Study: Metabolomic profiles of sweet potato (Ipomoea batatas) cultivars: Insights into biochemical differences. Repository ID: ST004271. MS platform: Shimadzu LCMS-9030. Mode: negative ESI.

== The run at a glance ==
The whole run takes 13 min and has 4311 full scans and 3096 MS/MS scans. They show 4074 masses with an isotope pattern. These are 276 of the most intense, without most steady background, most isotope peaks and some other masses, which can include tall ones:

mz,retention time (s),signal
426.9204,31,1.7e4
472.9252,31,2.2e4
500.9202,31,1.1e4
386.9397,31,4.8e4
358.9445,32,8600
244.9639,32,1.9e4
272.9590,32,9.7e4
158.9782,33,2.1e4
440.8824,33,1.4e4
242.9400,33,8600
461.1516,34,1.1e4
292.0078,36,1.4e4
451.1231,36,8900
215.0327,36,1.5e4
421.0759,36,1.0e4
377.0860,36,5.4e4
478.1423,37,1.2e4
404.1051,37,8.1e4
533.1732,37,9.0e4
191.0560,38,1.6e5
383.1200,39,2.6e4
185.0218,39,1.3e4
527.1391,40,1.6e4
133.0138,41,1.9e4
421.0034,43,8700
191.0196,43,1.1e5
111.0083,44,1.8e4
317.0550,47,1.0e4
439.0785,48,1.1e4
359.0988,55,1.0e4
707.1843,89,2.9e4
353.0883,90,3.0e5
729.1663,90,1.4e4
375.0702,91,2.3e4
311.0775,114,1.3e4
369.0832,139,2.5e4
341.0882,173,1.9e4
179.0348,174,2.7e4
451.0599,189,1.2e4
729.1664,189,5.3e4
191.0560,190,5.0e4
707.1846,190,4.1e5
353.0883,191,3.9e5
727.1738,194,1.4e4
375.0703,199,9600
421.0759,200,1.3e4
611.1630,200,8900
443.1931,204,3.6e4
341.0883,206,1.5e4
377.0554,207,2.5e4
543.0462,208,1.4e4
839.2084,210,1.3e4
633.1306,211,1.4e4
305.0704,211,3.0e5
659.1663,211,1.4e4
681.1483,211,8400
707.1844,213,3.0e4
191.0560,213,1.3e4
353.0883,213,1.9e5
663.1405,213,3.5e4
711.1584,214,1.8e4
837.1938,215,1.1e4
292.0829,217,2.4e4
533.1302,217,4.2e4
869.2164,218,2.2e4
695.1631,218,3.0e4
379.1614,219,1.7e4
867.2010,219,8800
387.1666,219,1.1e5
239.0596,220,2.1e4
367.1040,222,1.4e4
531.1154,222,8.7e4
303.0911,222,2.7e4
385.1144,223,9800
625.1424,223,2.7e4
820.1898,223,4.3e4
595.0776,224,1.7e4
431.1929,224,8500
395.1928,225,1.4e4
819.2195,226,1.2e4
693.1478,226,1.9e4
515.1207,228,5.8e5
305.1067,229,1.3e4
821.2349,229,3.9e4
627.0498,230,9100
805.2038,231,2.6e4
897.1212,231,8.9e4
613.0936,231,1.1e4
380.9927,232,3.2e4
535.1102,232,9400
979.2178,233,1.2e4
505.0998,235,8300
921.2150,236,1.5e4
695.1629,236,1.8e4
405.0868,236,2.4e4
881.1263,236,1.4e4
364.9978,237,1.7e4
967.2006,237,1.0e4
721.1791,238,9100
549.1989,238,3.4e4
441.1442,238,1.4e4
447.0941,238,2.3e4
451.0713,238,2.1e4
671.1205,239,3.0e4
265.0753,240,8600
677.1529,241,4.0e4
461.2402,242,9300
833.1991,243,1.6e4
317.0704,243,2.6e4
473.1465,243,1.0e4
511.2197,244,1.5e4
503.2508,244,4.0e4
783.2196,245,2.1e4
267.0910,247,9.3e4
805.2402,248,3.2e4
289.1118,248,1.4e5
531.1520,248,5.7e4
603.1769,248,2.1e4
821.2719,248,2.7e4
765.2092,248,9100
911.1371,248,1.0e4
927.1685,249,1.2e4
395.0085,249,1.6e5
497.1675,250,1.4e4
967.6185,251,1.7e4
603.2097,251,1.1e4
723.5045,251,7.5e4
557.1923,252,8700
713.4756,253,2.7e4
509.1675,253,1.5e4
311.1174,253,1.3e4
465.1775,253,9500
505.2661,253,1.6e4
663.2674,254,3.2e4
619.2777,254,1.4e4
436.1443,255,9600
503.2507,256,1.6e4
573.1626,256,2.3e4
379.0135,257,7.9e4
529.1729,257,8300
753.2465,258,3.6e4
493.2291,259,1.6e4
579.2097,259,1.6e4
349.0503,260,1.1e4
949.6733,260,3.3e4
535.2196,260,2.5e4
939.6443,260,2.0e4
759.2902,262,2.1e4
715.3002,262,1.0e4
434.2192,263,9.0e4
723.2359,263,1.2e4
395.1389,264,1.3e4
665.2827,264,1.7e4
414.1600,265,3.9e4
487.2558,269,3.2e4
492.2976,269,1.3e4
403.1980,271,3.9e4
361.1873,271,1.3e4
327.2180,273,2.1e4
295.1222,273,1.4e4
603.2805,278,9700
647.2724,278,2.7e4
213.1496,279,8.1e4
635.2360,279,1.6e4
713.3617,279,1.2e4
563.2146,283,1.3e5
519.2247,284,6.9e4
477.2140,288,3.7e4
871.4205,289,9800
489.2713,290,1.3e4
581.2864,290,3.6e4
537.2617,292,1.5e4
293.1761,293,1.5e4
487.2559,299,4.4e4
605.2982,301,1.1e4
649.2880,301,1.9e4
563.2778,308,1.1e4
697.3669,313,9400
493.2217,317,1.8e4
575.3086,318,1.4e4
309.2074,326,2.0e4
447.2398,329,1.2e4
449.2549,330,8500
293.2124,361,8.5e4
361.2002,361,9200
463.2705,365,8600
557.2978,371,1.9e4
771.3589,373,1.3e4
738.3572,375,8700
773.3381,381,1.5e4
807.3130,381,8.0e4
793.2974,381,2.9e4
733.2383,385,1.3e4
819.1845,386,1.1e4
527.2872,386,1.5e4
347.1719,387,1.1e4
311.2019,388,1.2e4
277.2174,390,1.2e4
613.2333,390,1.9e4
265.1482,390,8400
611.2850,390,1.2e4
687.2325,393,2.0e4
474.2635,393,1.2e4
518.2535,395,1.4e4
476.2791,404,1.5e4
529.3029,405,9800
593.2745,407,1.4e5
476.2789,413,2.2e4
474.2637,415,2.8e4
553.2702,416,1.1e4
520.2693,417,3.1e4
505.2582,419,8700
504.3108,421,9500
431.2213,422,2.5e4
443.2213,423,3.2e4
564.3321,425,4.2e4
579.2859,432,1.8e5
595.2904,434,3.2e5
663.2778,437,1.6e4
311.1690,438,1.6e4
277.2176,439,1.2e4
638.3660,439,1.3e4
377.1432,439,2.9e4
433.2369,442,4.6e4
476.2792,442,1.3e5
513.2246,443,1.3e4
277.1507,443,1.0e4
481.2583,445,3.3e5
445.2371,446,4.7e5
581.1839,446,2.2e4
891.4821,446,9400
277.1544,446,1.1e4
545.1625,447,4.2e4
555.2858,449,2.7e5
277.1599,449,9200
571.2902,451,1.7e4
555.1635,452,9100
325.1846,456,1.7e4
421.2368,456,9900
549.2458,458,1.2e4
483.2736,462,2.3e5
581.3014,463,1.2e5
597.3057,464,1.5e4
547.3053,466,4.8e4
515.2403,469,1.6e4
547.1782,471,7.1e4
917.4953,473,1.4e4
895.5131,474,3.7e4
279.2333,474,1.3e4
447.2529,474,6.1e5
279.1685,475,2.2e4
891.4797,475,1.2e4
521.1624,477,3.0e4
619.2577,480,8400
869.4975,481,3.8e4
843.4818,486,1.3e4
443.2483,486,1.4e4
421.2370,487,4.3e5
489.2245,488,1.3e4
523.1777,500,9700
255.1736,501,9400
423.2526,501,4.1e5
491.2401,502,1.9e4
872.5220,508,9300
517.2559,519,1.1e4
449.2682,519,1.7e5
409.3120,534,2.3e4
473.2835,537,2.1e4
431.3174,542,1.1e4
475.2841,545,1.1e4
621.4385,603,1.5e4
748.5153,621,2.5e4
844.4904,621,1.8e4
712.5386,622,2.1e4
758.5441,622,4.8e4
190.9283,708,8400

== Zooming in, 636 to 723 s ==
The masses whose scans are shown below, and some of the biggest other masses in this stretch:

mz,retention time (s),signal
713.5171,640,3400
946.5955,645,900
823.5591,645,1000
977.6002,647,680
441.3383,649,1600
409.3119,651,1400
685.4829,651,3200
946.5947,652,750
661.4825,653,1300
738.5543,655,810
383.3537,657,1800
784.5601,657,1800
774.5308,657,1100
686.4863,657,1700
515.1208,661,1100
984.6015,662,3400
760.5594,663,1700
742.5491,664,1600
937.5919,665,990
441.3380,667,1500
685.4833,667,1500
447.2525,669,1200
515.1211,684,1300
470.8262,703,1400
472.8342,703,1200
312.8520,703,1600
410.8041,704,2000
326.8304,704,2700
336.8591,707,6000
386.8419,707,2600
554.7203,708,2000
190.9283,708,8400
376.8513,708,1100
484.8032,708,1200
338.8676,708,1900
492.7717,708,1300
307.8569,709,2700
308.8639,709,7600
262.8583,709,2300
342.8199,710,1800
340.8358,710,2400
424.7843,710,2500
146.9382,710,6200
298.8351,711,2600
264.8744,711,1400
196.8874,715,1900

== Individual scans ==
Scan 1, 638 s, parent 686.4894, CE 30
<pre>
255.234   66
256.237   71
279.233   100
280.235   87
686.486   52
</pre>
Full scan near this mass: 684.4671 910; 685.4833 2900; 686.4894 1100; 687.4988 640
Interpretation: The ion is C38H70O8P-. The selected precursor is its M+1 isotope peak.

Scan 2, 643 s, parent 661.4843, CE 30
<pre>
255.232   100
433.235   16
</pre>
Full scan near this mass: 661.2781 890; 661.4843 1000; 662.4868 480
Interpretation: A weak lead: PA 33:0, C36H71O8P, [M-H]-. This scan alone may not settle the call.
Peak assignments:
  255.232 = C16H31O2-
  433.235 = C21H38O7P-

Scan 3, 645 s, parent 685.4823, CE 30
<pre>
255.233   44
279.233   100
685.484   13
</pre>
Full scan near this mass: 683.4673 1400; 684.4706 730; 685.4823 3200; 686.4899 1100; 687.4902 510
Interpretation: Ion C38H70O8P-, likely [M-H]- of C38H71O8P; structure open. Class: Glycerophospholipids.
Peak assignments:
  255.233 = C16H31O2-
  279.233 = C18H31O2-
  685.484 = C38H70O8P- precursor

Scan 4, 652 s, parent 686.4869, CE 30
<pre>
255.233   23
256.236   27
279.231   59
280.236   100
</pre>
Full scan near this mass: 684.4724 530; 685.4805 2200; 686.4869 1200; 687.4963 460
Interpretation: The ion is C38H70O8P-. The selected precursor is its M+1 isotope peak.

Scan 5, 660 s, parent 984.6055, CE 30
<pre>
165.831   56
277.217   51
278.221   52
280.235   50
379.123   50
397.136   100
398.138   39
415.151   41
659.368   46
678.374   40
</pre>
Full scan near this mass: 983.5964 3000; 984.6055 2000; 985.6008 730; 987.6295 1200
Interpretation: Ion C55H86NO14-, likely [M-H]- of C55H87NO14; structure open. This scan alone may not settle the call.
Peak assignments:
  277.217 = C18H29O2-
  379.123 = C15H23O11-
  397.136 = C15H25O12-
  415.151 = C33H19-
  659.368 = C36H53NO10-•
  678.374 = C40H54O9-•
Possible structures for C55H87NO14 [M-H]- (probability):
  Umirolimus, CCOCCOC1CCC(CC(C)C2CC(=O)C(C)C=C(C)C(O)C(OC)C(=O)C(C)CC(C)C=CC=CC=C(C)C(OC)CC3CCC(C)C(O)(O3)C(=O)C(=O)N3CCCCC3C(=O)O2)CC1OC, p=0.26
  something else, p=0.74

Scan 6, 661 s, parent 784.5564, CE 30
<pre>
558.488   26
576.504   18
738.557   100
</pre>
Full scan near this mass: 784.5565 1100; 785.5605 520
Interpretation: Tentative composition C43H78NO11-. This scan alone may not settle the call.

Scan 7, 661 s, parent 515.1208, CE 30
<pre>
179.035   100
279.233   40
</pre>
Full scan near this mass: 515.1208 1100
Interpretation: [M-H]- of C25H24O12; probably Isochlorogenic acid A, O=C(C=Cc1ccc(O)c(O)c1)OC1CC(O)(C(=O)O)CC(OC(=O)C=Cc2ccc(O)c(O)c2)C1O or a near isomer. This scan alone may not settle the call.
Peak assignments:
  179.035 = C9H7O4-
Possible structures for C25H24O12 [M-H]- (probability):
  Isochlorogenic acid A, O=C(C=Cc1ccc(O)c(O)c1)OC1CC(O)(C(=O)O)CC(OC(=O)C=Cc2ccc(O)c(O)c2)C1O, p=0.29
  Cynarin, O=C(C=Cc1ccc(O)c(O)c1)OC1CC(OC(=O)C=Cc2ccc(O)c(O)c2)(C(=O)O)CC(O)C1O, p=0.23
  3,4-di-O-caffeoylquinic acid, O=C(C=Cc1ccc(O)c(O)c1)OC1CC(O)(C(=O)O)CC(O)C1OC(=O)C=Cc1ccc(O)c(O)c1, p=0.17
  O=C(C=Cc1ccc(O)c(O)c1)OC1CC(OC(=O)C=Cc2ccc(O)c(O)c2)C(O)C(O)(C(=O)O)C1, p=0.04
  1,4-Dicaffeoylquinic acid, O=C(C=Cc1ccc(O)c(O)c1)OC1C(O)CC(OC(=O)C=Cc2ccc(O)c(O)c2)(C(=O)O)CC1O, p=0.04
  something else, p=0.23

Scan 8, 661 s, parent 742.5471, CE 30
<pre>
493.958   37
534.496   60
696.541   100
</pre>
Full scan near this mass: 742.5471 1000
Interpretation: The ion is C41H76NO10-. This scan alone may not settle the call.
Peak assignments:
  696.541 = C40H74NO8- (loss of CH2O2)

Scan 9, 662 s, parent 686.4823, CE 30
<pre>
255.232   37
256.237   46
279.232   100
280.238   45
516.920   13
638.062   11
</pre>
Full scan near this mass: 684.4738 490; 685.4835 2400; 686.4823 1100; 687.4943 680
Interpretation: Probably PA 35:2, C38H71O8P, as [M-H]-. The selected precursor is its M+1 isotope peak.

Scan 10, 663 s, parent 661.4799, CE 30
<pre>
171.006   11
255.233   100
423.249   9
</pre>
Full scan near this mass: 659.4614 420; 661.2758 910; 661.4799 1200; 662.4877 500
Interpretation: A weak lead: PA 33:0, C36H71O8P, [M-H]-. This scan alone may not settle the call.
Peak assignments:
  171.006 = C3H8O6P-
  255.233 = C16H31O2-

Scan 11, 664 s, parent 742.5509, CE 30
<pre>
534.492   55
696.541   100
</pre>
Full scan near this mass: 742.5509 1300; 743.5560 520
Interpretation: The ion is C41H76NO10-.
Peak assignments:
  696.541 = C40H74NO8- (loss of CH2O2)

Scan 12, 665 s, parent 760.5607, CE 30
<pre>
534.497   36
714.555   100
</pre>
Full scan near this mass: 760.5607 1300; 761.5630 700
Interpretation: The ion is C41H78NO11-. Class: Sphingolipids. This scan alone may not settle the call.
Peak assignments:
  714.555 = C40H76NO9- (loss of CH2O2)

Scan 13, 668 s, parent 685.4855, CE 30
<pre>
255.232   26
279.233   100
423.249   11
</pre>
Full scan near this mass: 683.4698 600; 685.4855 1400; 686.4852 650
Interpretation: [M-H]- of C38H71O8P: CCCCCC=CCC=CCCCCCCCC(=O)OC(COC(=O)CCCCCCCCCCCCCCC)COP(=O)(O)OC, or an isomer much like it. Class: Glycerophospholipids.
Peak assignments:
  255.232 = C16H31O2-
  279.233 = C18H31O2-
Possible structures for C38H71O8P [M-H]- (probability):
  CCCCCC=CCC=CCCCCCCCC(=O)OC(COC(=O)CCCCCCCCCCCCCCC)COP(=O)(O)OC, p=0.16
  CCCCCCCC=CCCCCCCCC(=O)OCC(COP(=O)(O)OC)OC(=O)CCCCCCCC=CCCCCCCC, p=0.05
  CCCCCCC=CCC=CCCCCCCCC(=O)OC(COC(=O)CCCCCCCCCCCCCC)COP(=O)(O)OC, p=0.04
  CCCCCC=CCC=CCCCCCCCC(=O)OCC(COP(=O)(O)OC)OC(=O)CCCCCCCCCCCCCCC (in silico), p=0.03
  something else, p=0.72

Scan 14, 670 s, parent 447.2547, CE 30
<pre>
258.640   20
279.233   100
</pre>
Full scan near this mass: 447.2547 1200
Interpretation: Ion C22H40O7P-, likely [M-H]- of C22H41O7P; structure open. Class: Glycerophospholipids. This scan alone may not settle the call.
Peak assignments:
  279.233 = C18H31O2-
Possible structures for C22H41O7P [M-H]- (probability):
  CCCCCC=CCC=CCCCCCCCC(=O)OCC(O)COP(=O)(O)OC, p=0.45
  CCCCCC=CCC=CCCCCCCCC(=O)OC(CO)COP(=O)(O)OC (in silico), p=0.04
  something else, p=0.51

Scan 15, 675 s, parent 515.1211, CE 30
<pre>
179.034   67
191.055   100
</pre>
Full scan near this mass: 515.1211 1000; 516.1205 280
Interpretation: The ion is C25H23O12-. This scan alone may not settle the call.

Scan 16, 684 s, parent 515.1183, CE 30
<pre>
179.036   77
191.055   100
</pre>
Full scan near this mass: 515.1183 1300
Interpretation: [M-H]- of C25H24O12: Isochlorogenic acid A, O=C(C=Cc1ccc(O)c(O)c1)OC1CC(O)(C(=O)O)CC(OC(=O)C=Cc2ccc(O)c(O)c2)C1O, or an isomer much like it.
Peak assignments:
  191.055 = C7H11O6-
Possible structures for C25H24O12 [M-H]- (probability):
  Isochlorogenic acid A, O=C(C=Cc1ccc(O)c(O)c1)OC1CC(O)(C(=O)O)CC(OC(=O)C=Cc2ccc(O)c(O)c2)C1O, p=0.32
  Cynarin, O=C(C=Cc1ccc(O)c(O)c1)OC1CC(OC(=O)C=Cc2ccc(O)c(O)c2)(C(=O)O)CC(O)C1O, p=0.25
  3,4-di-O-caffeoylquinic acid, O=C(C=Cc1ccc(O)c(O)c1)OC1CC(O)(C(=O)O)CC(O)C1OC(=O)C=Cc1ccc(O)c(O)c1, p=0.19
  O=C(C=Cc1ccc(O)c(O)c1)OC1CC(OC(=O)C=Cc2ccc(O)c(O)c2)C(O)C(O)(C(=O)O)C1, p=0.05
  1,4-Dicaffeoylquinic acid, O=C(C=Cc1ccc(O)c(O)c1)OC1C(O)CC(OC(=O)C=Cc2ccc(O)c(O)c2)(C(=O)O)CC1O, p=0.05
  something else, p=0.14

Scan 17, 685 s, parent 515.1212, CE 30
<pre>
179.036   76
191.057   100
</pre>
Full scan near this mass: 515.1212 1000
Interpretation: The ion is C25H23O12-. This scan alone may not settle the call.

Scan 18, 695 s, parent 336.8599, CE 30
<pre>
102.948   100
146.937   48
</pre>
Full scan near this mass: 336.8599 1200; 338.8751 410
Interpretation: Likely inorganic or metal-containing ion.

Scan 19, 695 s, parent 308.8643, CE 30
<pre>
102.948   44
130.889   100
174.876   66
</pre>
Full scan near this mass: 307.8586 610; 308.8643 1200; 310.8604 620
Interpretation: Likely inorganic or metal-containing ion.

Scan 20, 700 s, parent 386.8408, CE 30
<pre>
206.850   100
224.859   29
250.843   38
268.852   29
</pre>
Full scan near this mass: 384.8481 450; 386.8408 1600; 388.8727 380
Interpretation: Likely inorganic or metal-containing ion.

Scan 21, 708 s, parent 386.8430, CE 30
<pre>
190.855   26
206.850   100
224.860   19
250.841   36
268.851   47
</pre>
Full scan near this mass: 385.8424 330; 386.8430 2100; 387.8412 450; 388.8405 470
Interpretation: Likely inorganic or metal-containing ion.

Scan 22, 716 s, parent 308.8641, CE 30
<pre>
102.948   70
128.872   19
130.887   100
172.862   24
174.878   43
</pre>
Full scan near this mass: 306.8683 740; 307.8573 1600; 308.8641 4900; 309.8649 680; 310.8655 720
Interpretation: Likely inorganic or metal-containing ion.

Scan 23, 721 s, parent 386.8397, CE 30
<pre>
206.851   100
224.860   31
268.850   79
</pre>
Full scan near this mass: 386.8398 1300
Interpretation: Likely inorganic or metal-containing ion.

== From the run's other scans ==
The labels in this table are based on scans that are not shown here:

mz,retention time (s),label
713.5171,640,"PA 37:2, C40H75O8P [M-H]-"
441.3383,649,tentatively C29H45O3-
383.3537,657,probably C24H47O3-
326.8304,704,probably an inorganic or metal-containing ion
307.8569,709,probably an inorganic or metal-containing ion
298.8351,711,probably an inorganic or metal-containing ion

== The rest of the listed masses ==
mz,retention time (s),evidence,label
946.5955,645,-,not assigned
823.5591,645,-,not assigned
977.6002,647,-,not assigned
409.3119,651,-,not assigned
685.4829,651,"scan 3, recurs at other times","probably C38H71O8P [M-H]- (perhaps background, or a peak's tail)"
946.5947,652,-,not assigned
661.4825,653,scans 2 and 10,"tentatively PA 33:0, C36H71O8P [M-H]-"
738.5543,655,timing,probably [M-H]- of the molecule that gives 784.5601 (tentatively C42H77NO9)
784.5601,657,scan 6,"tentatively C43H78NO11-, which with 738.5543 and 774.5308 fits [M+HCOO]- of C42H77NO9"
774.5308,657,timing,probably [M+Cl]- of the molecule that gives 784.5601 (tentatively C42H77NO9)
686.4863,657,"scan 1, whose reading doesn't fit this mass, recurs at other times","not assigned (perhaps background, or a peak's tail)"
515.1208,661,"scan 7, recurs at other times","likely Isochlorogenic acid A or an isomer, C25H24O12 [M-H]- (perhaps background, or a peak's tail)"
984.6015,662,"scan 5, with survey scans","probably an isotope peak of 983.5977, and not the ion that its scan alone suggests"
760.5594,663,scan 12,probably C41H78NO11-
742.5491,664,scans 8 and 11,probably C41H76NO10-
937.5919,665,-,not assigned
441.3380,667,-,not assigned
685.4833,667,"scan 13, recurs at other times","CCCCCC=CCC=CCCCCCCCC(=O)OC(COC(=O)CCCCCCCCCCCCCCC)COP(=O)(O)OC or an isomer, C38H71O8P [M-H]- (perhaps background, or a peak's tail)"
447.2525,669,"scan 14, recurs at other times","probably C22H41O7P [M-H]- (perhaps background, or a peak's tail)"
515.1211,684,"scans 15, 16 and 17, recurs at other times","Isochlorogenic acid A or an isomer, C25H24O12 [M-H]- (perhaps background, or a peak's tail)"
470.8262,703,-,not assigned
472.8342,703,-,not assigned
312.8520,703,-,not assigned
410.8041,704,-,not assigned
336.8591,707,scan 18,probably an inorganic or metal-containing ion
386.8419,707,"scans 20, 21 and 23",probably an inorganic or metal-containing ion
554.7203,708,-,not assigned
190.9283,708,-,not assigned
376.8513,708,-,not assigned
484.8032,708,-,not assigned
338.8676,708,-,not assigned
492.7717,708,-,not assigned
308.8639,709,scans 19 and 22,probably an inorganic or metal-containing ion
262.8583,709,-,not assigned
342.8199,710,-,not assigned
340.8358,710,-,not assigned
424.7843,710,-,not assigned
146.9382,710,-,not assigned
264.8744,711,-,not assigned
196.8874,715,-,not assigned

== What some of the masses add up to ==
- At 657 s, 3 masses probably come from one molecule, C42H77NO9: 784.5601 [M+HCOO]-, 738.5543 [M-H]- and 774.5308 [M+Cl]-.